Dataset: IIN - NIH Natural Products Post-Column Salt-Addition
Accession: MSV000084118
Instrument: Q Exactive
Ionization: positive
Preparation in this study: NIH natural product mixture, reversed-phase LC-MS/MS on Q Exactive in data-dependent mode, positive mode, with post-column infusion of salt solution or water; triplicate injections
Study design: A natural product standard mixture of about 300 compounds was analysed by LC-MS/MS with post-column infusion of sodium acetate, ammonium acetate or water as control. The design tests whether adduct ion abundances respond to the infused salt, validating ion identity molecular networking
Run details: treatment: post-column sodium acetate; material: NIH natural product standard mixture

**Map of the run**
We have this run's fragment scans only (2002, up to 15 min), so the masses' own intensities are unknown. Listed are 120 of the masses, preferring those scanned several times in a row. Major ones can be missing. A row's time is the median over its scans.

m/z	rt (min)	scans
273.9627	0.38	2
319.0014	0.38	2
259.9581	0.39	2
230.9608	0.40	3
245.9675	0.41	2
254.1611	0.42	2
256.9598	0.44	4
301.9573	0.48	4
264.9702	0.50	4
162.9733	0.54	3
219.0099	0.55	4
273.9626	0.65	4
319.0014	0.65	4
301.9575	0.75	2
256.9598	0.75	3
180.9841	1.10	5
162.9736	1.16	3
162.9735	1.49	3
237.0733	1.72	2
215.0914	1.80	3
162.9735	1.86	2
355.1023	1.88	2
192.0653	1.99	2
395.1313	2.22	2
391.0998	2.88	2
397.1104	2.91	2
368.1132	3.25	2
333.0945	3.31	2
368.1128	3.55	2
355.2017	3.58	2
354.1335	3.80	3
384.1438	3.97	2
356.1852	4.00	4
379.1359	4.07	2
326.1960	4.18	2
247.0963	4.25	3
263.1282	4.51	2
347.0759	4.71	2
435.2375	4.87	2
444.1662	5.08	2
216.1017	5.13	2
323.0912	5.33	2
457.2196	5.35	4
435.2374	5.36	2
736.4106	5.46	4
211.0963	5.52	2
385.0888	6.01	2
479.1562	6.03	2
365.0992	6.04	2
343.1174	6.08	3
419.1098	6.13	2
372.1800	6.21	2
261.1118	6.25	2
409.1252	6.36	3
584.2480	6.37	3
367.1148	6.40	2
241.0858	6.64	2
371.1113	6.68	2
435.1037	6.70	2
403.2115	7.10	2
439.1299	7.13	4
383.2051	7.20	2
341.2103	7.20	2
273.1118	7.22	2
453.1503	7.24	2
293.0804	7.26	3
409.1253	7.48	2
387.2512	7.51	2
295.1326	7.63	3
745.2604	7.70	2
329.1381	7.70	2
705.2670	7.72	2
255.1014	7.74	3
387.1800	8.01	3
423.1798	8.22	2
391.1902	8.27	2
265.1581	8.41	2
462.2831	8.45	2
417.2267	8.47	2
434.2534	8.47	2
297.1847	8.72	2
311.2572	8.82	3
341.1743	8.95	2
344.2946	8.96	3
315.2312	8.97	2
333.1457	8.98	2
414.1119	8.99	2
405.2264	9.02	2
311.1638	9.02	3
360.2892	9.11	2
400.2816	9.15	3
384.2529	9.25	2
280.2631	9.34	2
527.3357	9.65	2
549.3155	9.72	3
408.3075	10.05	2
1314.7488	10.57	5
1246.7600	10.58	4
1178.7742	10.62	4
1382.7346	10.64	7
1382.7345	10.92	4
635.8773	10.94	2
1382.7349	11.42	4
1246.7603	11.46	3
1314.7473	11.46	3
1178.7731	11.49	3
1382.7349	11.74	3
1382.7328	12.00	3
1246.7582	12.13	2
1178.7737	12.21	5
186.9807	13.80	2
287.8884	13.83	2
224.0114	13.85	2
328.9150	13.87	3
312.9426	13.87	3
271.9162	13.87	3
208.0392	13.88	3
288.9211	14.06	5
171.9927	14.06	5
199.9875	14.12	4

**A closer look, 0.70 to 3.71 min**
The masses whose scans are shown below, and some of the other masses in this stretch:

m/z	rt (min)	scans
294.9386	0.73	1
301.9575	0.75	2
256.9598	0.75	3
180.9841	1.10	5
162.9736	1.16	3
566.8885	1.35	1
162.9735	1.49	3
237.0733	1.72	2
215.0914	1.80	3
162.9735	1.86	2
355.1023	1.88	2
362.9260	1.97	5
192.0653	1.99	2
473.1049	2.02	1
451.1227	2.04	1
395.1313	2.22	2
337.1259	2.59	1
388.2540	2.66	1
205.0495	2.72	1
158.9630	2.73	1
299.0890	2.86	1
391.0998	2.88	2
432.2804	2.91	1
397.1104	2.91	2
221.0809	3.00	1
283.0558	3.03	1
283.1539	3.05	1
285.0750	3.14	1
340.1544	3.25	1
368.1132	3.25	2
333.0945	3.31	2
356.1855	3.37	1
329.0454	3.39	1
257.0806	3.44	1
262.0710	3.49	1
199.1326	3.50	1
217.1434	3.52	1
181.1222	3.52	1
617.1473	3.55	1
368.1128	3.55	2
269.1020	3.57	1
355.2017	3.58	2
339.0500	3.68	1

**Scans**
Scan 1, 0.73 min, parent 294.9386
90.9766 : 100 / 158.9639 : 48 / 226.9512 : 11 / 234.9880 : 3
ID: Reads as salt cluster ion.

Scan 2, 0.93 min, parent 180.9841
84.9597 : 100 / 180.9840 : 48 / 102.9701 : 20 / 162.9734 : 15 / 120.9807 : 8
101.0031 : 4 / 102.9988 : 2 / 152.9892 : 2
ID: Reads as inorganic or metal-containing ion.

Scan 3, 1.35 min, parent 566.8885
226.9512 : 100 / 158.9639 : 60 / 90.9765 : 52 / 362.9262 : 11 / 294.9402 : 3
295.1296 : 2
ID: Reads as salt cluster ion.

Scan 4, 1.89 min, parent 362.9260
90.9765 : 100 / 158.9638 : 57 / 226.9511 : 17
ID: Reads as salt cluster ion.

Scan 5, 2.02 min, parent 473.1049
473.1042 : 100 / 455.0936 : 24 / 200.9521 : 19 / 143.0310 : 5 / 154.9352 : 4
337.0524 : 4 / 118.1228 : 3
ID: Tentative composition C21H22NaO11+.
Peaks: 473.1042: C21H22NaO11+ precursor; 455.0936: C21H20NaO10+ (H2O lost); 337.0524: C13H14NaO9+ (C8H8O2 lost); 143.0310: C4H8NaO4+

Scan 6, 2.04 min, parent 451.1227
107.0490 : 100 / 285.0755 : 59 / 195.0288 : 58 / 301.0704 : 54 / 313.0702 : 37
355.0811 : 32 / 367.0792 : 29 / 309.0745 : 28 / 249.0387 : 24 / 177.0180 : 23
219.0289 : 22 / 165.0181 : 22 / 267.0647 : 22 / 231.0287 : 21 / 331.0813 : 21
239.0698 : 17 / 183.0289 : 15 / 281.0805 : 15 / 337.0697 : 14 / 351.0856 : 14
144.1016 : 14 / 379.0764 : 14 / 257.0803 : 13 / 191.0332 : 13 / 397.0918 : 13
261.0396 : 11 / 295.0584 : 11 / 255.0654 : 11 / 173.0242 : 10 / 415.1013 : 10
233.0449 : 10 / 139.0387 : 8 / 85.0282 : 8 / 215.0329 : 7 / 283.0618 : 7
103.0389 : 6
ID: O=C1c2c(cc(O)c(C3OC(CO)C(O)C(O)C3O)c2O)OC(c2ccc(O)cc2)C1O or a close isomer (C21H22O11, [M+H]+). Class: Flavonoids.
Peaks: 415.1013: C21H19O9+ (2 H2O lost); 397.0918: C21H17O8+ (3 H2O lost); 355.0811: C19H15O7+; 351.0856: C20H15O6+; 337.0697: C19H13O6+; 331.0813: C17H15O7+ (C4H8O4 lost); 313.0702: C17H13O6+ (C4H10O5 lost); 309.0745: C18H13O5+; 301.0704: C16H13O6+ (C5H10O5 lost); 285.0755: C16H13O5+ (C5H10O6 lost); 281.0805: C17H13O4+ (C4H10O7 lost); 267.0647: C16H11O4+ (C5H12O7 lost); 261.0396: C13H9O6+ (C8H14O5 lost); 257.0803: C15H13O4+ (C6H10O7 lost); 255.0654: C15H11O4+ (C6H12O7 lost); 249.0387: C12H9O6+; 239.0698: C15H11O3+; 233.0449: C12H9O5+; 231.0287: C12H7O5+; 219.0289: C11H7O5+; 215.0329: C12H7O4+; 195.0288: C9H7O5+; 191.0332: C10H7O4+; 183.0289: C8H7O5+; 177.0180: C9H5O4+; 165.0181: C8H5O4+; 139.0387: C7H7O3+; 107.0490: C7H7O+; 103.0389: C4H7O3+; 85.0282: C4H5O2+
Ranked candidates for C21H22O11 [M+H]+: O=C1c2c(cc(O)c(C3OC(CO)C(O)C(O)C3O)c2O)OC(c2ccc(O)cc2)C1O (0.21); none of these (0.79)

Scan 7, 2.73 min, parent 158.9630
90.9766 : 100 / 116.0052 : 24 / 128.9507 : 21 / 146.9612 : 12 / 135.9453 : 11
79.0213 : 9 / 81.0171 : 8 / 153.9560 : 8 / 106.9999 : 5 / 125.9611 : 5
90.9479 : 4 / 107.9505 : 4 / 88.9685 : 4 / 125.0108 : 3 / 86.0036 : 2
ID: Reads as salt cluster ion.

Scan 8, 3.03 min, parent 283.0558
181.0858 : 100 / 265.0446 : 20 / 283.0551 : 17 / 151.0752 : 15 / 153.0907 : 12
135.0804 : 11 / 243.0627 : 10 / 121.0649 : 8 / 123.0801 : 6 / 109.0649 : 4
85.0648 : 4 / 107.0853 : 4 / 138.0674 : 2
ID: Mass differences fit H2O to 265.0446.

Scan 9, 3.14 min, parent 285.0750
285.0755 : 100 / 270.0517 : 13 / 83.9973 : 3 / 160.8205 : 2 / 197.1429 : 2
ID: Ion C16H13O5+, likely [M+H]+ of C16H12O5; structure open.
Peaks: 285.0755: C16H13O5+ precursor; 270.0517: C15H10O5+•
Ranked candidates for C16H12O5 [M+H]+: Genkwanin, COc1cc(O)c2c(=O)cc(-c3ccc(O)cc3)oc2c1 (0.27); wogonin, COc1c(O)cc(O)c2c(=O)cc(-c3ccccc3)oc12 (0.05); Negletein, COc1cc2oc(-c3ccccc3)cc(=O)c2c(O)c1O (0.04); Oroxylin A, COc1c(O)cc2oc(-c3ccccc3)cc(=O)c2c1O (0.04); Acacetin, COc1ccc(-c2cc(=O)c3c(O)cc(O)cc3o2)cc1 (0.04); none of these (0.56)

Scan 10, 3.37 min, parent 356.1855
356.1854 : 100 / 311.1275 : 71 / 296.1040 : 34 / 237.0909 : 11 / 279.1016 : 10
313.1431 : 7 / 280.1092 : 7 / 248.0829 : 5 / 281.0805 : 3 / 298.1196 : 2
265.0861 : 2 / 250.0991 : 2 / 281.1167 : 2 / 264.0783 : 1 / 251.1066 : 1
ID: The ion is C21H26NO4+.
Peaks: 356.1854: C21H26NO4+ precursor; 313.1431: C19H21O4+ (C2H5N lost); 311.1275: C19H19O4+ (C2H7N lost); 296.1040: C18H16O4+•; 279.1016: C18H15O3+; 237.0909: C16H13O2+ (C5H13NO2 lost)

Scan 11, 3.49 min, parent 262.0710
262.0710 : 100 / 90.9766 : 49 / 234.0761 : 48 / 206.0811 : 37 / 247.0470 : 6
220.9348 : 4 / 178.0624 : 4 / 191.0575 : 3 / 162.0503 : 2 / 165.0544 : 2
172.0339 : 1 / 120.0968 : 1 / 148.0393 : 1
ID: The ion is C13H12NO5+.
Peaks: 262.0710: C13H12NO5+ precursor; 247.0470: C12H9NO5+•; 234.0761: C12H12NO4+ (CO lost); 206.0811: C11H12NO3+ (C2O2 lost)

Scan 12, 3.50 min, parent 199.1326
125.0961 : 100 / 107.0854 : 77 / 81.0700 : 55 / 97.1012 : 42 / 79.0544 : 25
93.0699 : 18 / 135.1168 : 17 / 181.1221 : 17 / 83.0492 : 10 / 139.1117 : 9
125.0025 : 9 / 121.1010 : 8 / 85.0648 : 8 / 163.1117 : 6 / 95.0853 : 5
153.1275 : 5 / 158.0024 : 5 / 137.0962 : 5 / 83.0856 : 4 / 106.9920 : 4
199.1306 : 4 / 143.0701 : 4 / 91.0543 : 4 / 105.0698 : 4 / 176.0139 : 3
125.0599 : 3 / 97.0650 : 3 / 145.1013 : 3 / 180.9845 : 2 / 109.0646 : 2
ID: The ion is C11H19O3+.
Peaks: 199.1306: C11H19O3+ precursor; 181.1221: C11H17O2+ (H2O lost); 163.1117: C11H15O+ (2 H2O lost); 153.1275: C10H17O+ (CH2O2 lost); 139.1117: C9H15O+ (C2H4O2 lost); 137.0962: C9H13O+ (C2H6O2 lost); 135.1168: C10H15+ (CH2O2 + H2O lost); 125.0961: C8H13O+ (C3H6O2 lost); 121.1010: C9H13+ (C2H6O3 lost); 107.0854: C8H11+ (C3H8O3 lost); 97.1012: C7H13+ (C4H6O3 lost); 95.0853: C7H11+ (C4H8O3 lost); 93.0699: C7H9+ (C4H10O3 lost); 85.0648: C5H9O+ (C6H10O2 lost); 83.0856: C6H11+ (C5H8O3 lost); 83.0492: C5H7O+ (C6H12O2 lost); 81.0700: C6H9+ (C5H10O3 lost); 79.0544: C6H7+ (C5H12O3 lost)

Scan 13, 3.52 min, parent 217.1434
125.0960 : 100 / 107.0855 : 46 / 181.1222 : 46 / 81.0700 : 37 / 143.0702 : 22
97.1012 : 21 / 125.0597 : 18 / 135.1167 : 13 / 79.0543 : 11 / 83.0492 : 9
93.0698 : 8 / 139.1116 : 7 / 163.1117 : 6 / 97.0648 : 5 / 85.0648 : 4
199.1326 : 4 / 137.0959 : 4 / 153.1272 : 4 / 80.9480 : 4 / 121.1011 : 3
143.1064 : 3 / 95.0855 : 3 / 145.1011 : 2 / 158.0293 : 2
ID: Ion C11H21O4+, likely [M+H]+ of C11H20O4; structure open. Class: Oxolanes.
Peaks: 181.1222: C11H17O2+ (2 H2O lost); 163.1117: C11H15O+ (3 H2O lost); 143.0702: C7H11O3+ (C4H10O lost); 139.1116: C9H15O+ (C2H6O3 lost); 135.1167: C10H15+; 125.0960: C8H13O+ (C3H8O3 lost); 107.0855: C8H11+; 97.1012: C7H13+ (C4H8O4 lost); 97.0648: C6H9O+ (C5H12O3 lost); 93.0698: C7H9+; 85.0648: C5H9O+ (C6H12O3 lost); 83.0492: C5H7O+ (C6H14O3 lost); 81.0700: C6H9+ (C5H12O4 lost); 79.0543: C6H7+
Ranked candidates for C11H20O4 [M+H]+: CCC(O)CC1CCC(C(C)C(=O)O)O1 (0.21); CC(O)C(C)C1CCC(C(C)C(=O)O)O1 (in silico) (0.09); 4,6-dihydroxy-3,5,7,8-tetramethyloxocan-2-one, CC1OC(=O)C(C)C(O)C(C)C(O)C1C (0.05); 4-hydroxy-7-[(2R)-2-hydroxybutyl]-3-methyloxepan-2-one, CCC(O)CC1CCC(O)C(C)C(=O)O1 (0.03); none of these (0.62)

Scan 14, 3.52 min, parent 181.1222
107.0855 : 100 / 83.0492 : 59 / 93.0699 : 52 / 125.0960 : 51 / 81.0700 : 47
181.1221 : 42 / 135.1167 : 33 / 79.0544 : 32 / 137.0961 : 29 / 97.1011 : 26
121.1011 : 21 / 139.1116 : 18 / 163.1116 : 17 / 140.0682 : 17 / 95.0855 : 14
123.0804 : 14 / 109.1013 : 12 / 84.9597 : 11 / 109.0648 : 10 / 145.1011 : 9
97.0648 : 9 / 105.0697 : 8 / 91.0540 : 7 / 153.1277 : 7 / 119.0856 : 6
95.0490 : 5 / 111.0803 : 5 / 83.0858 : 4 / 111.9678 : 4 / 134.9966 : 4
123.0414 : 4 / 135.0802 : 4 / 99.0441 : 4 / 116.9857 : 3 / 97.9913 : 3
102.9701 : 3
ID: Appears at about the same time as scan 13, and together they fit one molecule, C11H20O4, as [M+H]+ there and [M+H-2H2O]+ here. That would make the ion C11H17O2+.
Peaks: 181.1221: C11H17O2+ precursor; 163.1116: C11H15O+ (H2O lost); 153.1277: C10H17O+ (CO lost); 145.1011: C11H13+ (2 H2O lost); 139.1116: C9H15O+ (C2H2O lost); 137.0961: C9H13O+ (C2H4O lost); 135.1167: C10H15+ (CH2O2 lost); 125.0960: C8H13O+ (C3H4O lost); 123.0804: C8H11O+ (C3H6O lost); 121.1011: C9H13+ (C2H4O2 lost); 119.0856: C9H11+ (C2H6O2 lost); 111.0803: C7H11O+ (C4H6O lost); 109.1013: C8H13+ (C3H4O2 lost); 109.0648: C7H9O+ (C4H8O lost); 107.0855: C8H11+ (C3H6O2 lost); 105.0697: C8H9+ (C3H8O2 lost); 97.1011: C7H13+ (C4H4O2 lost); 97.0648: C6H9O+ (C5H8O lost); 95.0855: C7H11+ (C4H6O2 lost); 95.0490: C6H7O+ (C5H10O lost); 93.0699: C7H9+ (C4H8O2 lost); 91.0540: C7H7+ (C4H10O2 lost); 83.0858: C6H11+ (C5H6O2 lost); 83.0492: C5H7O+ (C6H10O lost); 81.0700: C6H9+ (C5H8O2 lost); 79.0544: C6H7+ (C5H10O2 lost)

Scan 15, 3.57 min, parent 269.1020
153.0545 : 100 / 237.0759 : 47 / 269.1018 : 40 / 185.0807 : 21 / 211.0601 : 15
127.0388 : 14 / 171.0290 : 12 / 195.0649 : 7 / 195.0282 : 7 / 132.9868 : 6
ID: Ion C13H17O6+, likely [M+H]+ of C13H16O6; structure open.
Peaks: 269.1018: C13H17O6+ precursor; 237.0759: C12H13O5+ (CH4O lost); 211.0601: C10H11O5+ (C3H6O lost); 195.0649: C10H11O4+ (C3H6O2 lost); 195.0282: C9H7O5+ (C4H10O lost); 185.0807: C9H13O4+ (C4H4O2 lost); 171.0290: C7H7O5+ (C6H10O lost); 153.0545: C8H9O3+ (C5H8O3 lost); 127.0388: C6H7O3+ (C7H10O3 lost)

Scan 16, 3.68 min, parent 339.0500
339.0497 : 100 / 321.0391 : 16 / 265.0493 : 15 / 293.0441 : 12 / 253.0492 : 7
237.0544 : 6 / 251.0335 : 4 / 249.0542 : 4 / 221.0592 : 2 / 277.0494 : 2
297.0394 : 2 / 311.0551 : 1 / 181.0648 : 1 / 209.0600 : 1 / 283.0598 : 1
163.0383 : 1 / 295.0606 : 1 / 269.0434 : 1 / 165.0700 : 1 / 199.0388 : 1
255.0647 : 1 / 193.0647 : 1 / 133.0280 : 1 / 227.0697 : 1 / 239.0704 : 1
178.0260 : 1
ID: Ion C18H11O7+, likely [M+H]+ of C18H10O7; structure open.
Peaks: 339.0497: C18H11O7+ precursor; 311.0551: C17H11O6+ (CO lost); 297.0394: C16H9O6+ (C2H2O lost); 295.0606: C17H11O5+ (CO2 lost); 293.0441: C17H9O5+ (CH2O2 lost); 283.0598: C16H11O5+ (C2O2 lost); 277.0494: C17H9O4+ (CH2O3 lost); 269.0434: C15H9O5+ (C3H2O2 lost); 265.0493: C16H9O4+ (C2H2O3 lost); 255.0647: C15H11O4+ (C3O3 lost); 253.0492: C15H9O4+ (C3H2O3 lost); 249.0542: C16H9O3+ (C2H2O4 lost); 237.0544: C15H9O3+ (C3H2O4 lost); 221.0592: C15H9O2+ (C3H2O5 lost); 209.0600: C14H9O2+ (C4H2O5 lost); 199.0388: C12H7O3+ (C6H4O4 lost); 193.0647: C14H9O+ (C4H2O6 lost)

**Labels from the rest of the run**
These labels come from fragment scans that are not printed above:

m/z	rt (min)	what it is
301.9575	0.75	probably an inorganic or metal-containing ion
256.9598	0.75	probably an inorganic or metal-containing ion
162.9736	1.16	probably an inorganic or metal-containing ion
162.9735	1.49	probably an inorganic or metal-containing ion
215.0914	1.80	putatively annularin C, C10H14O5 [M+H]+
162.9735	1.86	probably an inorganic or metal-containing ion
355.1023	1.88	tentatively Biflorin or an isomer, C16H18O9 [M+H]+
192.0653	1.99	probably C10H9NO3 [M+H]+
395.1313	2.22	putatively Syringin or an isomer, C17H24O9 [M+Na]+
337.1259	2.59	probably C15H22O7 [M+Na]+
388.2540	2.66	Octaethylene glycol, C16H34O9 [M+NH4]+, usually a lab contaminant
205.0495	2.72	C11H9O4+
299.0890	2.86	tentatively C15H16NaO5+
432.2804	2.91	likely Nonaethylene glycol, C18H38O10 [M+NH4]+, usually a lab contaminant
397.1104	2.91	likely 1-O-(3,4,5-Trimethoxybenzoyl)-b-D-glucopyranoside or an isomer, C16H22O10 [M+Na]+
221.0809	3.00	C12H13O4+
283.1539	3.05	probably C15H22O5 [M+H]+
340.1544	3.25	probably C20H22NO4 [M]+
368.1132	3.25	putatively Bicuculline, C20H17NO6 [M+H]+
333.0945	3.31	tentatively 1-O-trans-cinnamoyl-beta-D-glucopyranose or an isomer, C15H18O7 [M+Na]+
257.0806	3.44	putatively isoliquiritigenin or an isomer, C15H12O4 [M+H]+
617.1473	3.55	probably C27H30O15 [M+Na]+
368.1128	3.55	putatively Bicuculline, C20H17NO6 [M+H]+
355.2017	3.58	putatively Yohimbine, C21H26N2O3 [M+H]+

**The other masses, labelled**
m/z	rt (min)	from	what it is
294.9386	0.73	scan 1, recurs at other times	probably a salt cluster ion (perhaps background, or a peak's tail)
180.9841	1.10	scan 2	probably an inorganic or metal-containing ion
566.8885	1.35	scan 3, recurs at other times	probably a salt cluster ion (perhaps background, or a peak's tail)
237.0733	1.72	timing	probably [M+Na]+ of the molecule that gives 215.0914 (putatively annularin C)
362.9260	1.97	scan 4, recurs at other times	probably a salt cluster ion (perhaps background, or a peak's tail)
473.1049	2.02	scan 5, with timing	probably [M+Na]+ of the molecule that gives 451.1227 (C21H22O11)
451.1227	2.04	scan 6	O=C1c2c(cc(O)c(C3OC(CO)C(O)C(O)C3O)c2O)OC(c2ccc(O)cc2)C1O or an isomer, C21H22O11 [M+H]+
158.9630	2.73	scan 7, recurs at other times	probably a salt cluster ion (perhaps background, or a peak's tail)
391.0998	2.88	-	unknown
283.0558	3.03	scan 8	unknown
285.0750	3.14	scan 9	probably C16H12O5 [M+H]+
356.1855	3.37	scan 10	C21H26NO4+
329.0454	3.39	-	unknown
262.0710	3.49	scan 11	C13H12NO5+
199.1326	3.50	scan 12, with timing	probably [M+H-H2O]+ of the molecule that gives 217.1434 (C11H20O4)
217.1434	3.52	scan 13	probably C11H20O4 [M+H]+
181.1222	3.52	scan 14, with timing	probably [M+H-2H2O]+ of the molecule that gives 217.1434 (C11H20O4)
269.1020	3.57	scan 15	probably C13H16O6 [M+H]+
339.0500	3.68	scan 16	probably C18H10O7 [M+H]+

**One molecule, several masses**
- At 1.80 min, 2 masses probably come from one molecule, putatively annularin C (C10H14O5): 215.0914 [M+H]+ and 237.0733 [M+Na]+.
- At 2.04 min, 2 masses probably come from one molecule, O=C1c2c(cc(O)c(C3OC(CO)C(O)C(O)C3O)c2O)OC(c2ccc(O)cc2)C1O or an isomer (C21H22O11): 451.1227 [M+H]+ and 473.1049 [M+Na]+.
- At 3.52 min, 3 masses probably come from one molecule, C11H20O4: 217.1434 [M+H]+, 199.1326 [M+H-H2O]+ and 181.1222 [M+H-2H2O]+.